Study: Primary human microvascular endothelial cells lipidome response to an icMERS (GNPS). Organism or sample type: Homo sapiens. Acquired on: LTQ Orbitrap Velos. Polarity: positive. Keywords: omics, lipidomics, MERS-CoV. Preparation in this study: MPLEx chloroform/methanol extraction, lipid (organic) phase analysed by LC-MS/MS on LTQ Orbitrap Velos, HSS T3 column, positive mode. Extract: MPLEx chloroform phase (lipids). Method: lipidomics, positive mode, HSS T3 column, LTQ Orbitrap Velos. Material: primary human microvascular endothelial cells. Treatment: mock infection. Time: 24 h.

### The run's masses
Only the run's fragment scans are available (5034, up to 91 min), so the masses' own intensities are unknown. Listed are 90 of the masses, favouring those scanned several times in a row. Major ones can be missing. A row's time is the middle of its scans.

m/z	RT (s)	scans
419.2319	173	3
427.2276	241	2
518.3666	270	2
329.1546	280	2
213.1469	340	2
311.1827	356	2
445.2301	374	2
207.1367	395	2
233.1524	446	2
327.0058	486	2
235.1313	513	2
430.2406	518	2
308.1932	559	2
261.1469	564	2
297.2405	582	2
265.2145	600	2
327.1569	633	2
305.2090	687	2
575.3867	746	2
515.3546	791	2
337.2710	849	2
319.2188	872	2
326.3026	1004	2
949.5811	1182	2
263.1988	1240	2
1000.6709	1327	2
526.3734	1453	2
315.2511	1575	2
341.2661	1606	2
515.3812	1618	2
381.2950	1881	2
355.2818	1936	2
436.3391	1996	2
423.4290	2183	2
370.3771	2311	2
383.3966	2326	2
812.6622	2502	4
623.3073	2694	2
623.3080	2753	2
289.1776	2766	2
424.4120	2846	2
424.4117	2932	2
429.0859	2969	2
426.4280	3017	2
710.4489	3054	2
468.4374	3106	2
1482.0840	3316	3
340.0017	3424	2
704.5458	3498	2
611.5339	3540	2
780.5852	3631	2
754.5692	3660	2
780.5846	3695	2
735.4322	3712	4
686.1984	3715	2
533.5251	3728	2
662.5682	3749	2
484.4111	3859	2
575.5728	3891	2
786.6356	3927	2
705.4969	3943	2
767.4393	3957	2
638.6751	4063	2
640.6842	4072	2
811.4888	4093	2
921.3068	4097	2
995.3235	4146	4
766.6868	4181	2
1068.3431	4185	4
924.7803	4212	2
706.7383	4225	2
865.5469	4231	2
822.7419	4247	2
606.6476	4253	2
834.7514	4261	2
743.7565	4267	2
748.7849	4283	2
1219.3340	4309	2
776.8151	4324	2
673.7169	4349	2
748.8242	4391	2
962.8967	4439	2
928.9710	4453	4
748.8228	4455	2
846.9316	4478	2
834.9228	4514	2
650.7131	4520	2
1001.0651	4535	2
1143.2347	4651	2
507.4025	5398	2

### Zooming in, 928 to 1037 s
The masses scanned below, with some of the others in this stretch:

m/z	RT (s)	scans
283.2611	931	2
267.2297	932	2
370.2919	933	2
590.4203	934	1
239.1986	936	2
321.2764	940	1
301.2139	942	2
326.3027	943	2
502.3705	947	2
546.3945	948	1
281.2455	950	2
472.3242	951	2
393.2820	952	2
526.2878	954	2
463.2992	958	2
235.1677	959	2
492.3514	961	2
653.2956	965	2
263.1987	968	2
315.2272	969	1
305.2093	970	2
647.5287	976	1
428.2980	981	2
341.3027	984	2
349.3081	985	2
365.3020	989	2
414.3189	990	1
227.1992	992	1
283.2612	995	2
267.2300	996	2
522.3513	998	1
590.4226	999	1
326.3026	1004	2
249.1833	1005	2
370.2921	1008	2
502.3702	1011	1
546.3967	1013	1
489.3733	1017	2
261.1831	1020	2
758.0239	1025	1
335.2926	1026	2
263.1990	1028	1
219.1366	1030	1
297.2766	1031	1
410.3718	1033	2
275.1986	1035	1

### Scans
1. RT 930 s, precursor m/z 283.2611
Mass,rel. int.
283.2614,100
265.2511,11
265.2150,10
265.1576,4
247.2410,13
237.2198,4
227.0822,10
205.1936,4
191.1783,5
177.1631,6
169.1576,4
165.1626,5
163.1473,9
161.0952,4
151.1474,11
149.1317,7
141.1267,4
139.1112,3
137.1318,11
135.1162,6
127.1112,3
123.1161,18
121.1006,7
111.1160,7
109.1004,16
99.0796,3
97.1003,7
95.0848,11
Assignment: Likely formula C18H34O2 ([M+H]+, ion C18H35O2+).

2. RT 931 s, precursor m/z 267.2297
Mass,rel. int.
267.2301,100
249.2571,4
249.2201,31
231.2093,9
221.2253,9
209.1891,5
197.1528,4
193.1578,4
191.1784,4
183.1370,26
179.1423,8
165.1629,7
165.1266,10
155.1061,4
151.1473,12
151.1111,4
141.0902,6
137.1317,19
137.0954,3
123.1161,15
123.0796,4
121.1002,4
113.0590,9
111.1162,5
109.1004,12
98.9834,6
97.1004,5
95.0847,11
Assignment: Likely formula C17H30O2 ([M+H]+, ion C17H31O2+).
Candidates for C17H30O2 [M+H]+, with the chance of each:
  4-dodecyl-2-methyl-2H-furan-5-one, CCCCCCCCCCCCC1=CC(C)OC1=O (0.22)
  Capensifuranone, CCCC(C)CC(C)CC(C)C1OC(=O)C(C)=C1C (0.07)
  2-heptyl-4-hexyl-2H-furan-5-one, CCCCCCCC1C=C(CCCCCC)C(=O)O1 (0.06)
  other (0.65)

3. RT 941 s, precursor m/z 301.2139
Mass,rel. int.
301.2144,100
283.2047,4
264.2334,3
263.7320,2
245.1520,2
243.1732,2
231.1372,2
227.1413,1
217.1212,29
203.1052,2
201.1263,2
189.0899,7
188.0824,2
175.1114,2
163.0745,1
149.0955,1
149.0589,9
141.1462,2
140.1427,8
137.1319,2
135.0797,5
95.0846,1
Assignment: Composition C20H29O2+; not identified further.

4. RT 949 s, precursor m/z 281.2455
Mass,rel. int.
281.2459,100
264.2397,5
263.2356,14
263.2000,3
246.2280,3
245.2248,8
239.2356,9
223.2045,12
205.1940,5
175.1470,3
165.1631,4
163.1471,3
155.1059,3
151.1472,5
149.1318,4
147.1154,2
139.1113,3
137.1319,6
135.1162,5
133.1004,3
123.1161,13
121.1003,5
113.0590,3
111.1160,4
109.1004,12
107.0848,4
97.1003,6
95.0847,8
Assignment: Composition C18H33O2+; not identified further.

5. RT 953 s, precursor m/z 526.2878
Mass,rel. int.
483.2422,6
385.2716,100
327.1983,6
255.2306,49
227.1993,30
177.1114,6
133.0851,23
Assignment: LPE 22:6, C27H44NO7P, [M+H]+; lysophosphatidylethanolamine by its class-specific fragments. The chain is known only by its carbons and double bonds.

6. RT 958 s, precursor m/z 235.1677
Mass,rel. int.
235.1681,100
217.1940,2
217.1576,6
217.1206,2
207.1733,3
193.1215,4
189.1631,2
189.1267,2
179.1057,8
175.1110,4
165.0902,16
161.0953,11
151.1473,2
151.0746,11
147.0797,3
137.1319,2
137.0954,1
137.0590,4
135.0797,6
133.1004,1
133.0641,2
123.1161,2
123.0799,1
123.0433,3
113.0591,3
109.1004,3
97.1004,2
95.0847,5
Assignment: Likely formula C15H22O2 ([M+H]+, ion C15H23O2+). Class: Organooxygen compounds.

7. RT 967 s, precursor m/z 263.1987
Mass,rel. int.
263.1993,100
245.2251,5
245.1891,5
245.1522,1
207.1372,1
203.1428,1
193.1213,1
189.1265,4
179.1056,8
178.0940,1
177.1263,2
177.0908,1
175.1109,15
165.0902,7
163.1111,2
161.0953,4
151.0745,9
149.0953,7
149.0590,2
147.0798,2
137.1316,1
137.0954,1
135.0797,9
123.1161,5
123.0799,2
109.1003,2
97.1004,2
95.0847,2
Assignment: Composition C17H27O2+; not identified further.

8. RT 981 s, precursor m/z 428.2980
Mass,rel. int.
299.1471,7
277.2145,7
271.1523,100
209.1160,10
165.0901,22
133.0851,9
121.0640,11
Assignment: Composition C23H42NO6+; not identified further. Class: Benzene and substituted derivatives.

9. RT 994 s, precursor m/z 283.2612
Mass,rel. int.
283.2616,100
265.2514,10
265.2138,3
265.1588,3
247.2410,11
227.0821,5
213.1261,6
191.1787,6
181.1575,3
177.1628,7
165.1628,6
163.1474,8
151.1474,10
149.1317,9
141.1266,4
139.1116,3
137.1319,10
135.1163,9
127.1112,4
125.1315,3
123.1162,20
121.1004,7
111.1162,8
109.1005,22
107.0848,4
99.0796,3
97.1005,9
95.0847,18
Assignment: Likely formula C18H34O2 ([M+H]+, ion C18H35O2+).

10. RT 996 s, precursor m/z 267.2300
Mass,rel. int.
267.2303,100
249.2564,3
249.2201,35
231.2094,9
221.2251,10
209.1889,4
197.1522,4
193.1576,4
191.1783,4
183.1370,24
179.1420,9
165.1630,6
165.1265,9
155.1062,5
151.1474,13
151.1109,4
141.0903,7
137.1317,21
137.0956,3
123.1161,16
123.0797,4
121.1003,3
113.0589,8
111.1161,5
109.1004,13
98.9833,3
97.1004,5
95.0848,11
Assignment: Likely formula C17H30O2 ([M+H]+, ion C17H31O2+).
Candidates for C17H30O2 [M+H]+, with the chance of each:
  4-dodecyl-2-methyl-2H-furan-5-one, CCCCCCCCCCCCC1=CC(C)OC1=O (0.22)
  Capensifuranone, CCCC(C)CC(C)CC(C)C1OC(=O)C(C)=C1C (0.07)
  2-heptyl-4-hexyl-2H-furan-5-one, CCCCCCCC1C=C(CCCCCC)C(=O)O1 (0.06)
  other (0.65)

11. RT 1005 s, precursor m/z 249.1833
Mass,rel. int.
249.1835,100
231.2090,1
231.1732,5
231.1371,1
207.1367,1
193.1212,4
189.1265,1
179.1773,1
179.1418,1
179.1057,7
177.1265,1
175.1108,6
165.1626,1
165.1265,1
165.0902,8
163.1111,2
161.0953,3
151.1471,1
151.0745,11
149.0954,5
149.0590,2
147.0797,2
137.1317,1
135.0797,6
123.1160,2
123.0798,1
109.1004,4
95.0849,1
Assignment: Likely formula C16H24O2 ([M+H]+, ion C16H25O2+).

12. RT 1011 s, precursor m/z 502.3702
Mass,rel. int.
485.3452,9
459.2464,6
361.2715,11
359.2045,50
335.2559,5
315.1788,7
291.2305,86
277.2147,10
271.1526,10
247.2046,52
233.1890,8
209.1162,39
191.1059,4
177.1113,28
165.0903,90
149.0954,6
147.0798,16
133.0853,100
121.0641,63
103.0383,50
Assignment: [M+NH4]+ of C27H48O7; a weak lead is CCCCCCCCCc1ccc(OCCOCCOCCOCCOCCOCCO)cc1 or something close to it. Class: Benzene and substituted derivatives.
Candidates for C27H48O7 [M+NH4]+, with the chance of each:
  CCCCCCCCCc1ccc(OCCOCCOCCOCCOCCOCCO)cc1 (0.37)
  CCCCCCC(C)(C)c1ccc(OCCOCCOCCOCCOCCOCCO)cc1 (0.29)
  CCC(C)CCC(CC)c1ccc(OCCOCCOCCOCCOCCOCCO)cc1 (0.04)
  other (0.30)

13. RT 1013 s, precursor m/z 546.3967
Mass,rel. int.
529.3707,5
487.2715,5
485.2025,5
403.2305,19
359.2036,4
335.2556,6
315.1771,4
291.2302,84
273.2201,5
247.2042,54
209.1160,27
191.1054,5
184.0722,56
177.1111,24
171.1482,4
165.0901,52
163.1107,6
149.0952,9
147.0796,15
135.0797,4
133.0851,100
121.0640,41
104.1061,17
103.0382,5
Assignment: Small ions: 163.1107 C11H15O+, 149.0952 C10H13O+, 133.0851 C6H13O3+, 121.0640 C8H9O+, 104.1061 C5H14NO+. Commonly read as 133.0851 (polyethylene glycol unit), 104.1061 (choline), though other structures fit. No confident formula. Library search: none.

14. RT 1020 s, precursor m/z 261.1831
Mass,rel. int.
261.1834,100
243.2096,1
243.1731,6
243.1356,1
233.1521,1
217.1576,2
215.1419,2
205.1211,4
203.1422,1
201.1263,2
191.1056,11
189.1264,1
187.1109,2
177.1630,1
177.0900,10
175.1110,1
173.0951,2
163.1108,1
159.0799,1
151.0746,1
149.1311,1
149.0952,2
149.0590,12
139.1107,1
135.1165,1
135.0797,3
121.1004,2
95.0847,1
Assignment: Likely formula C17H24O2 ([M+H]+, ion C17H25O2+).

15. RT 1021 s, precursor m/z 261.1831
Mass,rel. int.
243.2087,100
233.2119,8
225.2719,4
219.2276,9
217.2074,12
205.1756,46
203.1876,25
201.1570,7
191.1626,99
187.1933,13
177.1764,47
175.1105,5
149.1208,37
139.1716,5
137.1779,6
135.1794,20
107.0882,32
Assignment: Composition C17H25O2+; not identified further. A better scan would help confirm this. Some main peaks are unassigned, so the spectrum may be mixed.

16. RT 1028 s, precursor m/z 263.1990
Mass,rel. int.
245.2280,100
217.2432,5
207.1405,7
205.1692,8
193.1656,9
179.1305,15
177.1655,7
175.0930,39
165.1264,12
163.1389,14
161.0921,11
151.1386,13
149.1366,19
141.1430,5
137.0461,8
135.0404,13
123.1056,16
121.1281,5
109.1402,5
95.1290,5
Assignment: Composition C17H27O2+; not identified further. A better scan would help confirm this. Some main peaks are unassigned, so the spectrum may be mixed.

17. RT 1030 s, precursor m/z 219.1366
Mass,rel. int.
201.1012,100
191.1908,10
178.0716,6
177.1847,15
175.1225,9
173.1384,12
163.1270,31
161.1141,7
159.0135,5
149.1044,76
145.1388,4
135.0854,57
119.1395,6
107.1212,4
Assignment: Best ion formula, uncertain: C14H19O2+. A better scan would help confirm this. Some main peaks are unassigned, so the spectrum may be mixed.

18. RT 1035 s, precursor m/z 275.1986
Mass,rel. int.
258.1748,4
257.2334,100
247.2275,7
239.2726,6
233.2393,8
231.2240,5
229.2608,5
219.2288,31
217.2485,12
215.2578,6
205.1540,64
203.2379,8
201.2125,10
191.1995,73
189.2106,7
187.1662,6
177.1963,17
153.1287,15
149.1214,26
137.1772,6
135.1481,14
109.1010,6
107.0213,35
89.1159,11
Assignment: Composition C18H27O2+; not identified further. A better scan would help confirm this. Some main peaks are unassigned, so the spectrum may be mixed.

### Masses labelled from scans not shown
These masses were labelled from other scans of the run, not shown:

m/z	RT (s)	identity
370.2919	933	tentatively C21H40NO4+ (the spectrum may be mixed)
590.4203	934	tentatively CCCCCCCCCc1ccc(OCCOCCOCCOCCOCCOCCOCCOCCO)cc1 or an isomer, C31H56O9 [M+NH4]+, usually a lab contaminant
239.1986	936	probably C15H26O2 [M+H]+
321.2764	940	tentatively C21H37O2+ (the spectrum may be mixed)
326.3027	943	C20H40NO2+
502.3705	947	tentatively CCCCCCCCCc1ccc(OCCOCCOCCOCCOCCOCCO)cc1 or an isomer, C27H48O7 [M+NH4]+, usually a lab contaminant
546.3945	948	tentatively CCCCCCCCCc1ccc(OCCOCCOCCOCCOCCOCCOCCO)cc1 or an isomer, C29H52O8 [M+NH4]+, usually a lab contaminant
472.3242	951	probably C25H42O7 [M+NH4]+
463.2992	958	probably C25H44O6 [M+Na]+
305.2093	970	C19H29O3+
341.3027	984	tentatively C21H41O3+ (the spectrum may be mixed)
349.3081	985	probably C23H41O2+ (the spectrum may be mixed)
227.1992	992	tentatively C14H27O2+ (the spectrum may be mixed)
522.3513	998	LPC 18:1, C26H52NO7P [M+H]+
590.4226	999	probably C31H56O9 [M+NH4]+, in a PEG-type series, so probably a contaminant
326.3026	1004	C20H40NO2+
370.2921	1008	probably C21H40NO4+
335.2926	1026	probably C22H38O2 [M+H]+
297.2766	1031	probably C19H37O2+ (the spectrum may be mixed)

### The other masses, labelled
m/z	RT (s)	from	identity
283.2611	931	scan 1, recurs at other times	probably C18H34O2 [M+H]+ (perhaps background, or a peak's tail)
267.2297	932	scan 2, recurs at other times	probably C17H30O2 [M+H]+ (perhaps background, or a peak's tail)
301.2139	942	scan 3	C20H29O2+
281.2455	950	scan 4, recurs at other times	C18H33O2+ (perhaps background, or a peak's tail)
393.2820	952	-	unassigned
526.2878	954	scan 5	LPE 22:6, C27H44NO7P [M+H]+
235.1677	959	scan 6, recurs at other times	probably C15H22O2 [M+H]+ (perhaps background, or a peak's tail)
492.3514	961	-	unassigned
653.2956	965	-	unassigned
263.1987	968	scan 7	C17H27O2+
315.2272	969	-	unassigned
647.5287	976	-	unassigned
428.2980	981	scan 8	C23H42NO6+
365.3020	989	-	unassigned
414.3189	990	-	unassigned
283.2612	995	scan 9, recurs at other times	probably C18H34O2 [M+H]+ (perhaps background, or a peak's tail)
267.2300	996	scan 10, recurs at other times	probably C17H30O2 [M+H]+ (perhaps background, or a peak's tail)
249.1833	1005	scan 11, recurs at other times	probably C16H24O2 [M+H]+ (perhaps background, or a peak's tail)
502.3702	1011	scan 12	tentatively CCCCCCCCCc1ccc(OCCOCCOCCOCCOCCOCCO)cc1 or an isomer, C27H48O7 [M+NH4]+, usually a lab contaminant
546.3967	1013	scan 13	unassigned
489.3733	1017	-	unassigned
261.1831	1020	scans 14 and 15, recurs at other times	probably C17H24O2 [M+H]+ (perhaps background, or a peak's tail)
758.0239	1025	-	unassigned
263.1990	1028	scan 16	probably C17H27O2+ (the spectrum may be mixed)
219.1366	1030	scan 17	tentatively C14H19O2+ (the spectrum may be mixed)
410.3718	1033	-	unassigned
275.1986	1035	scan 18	probably C18H27O2+ (the spectrum may be mixed)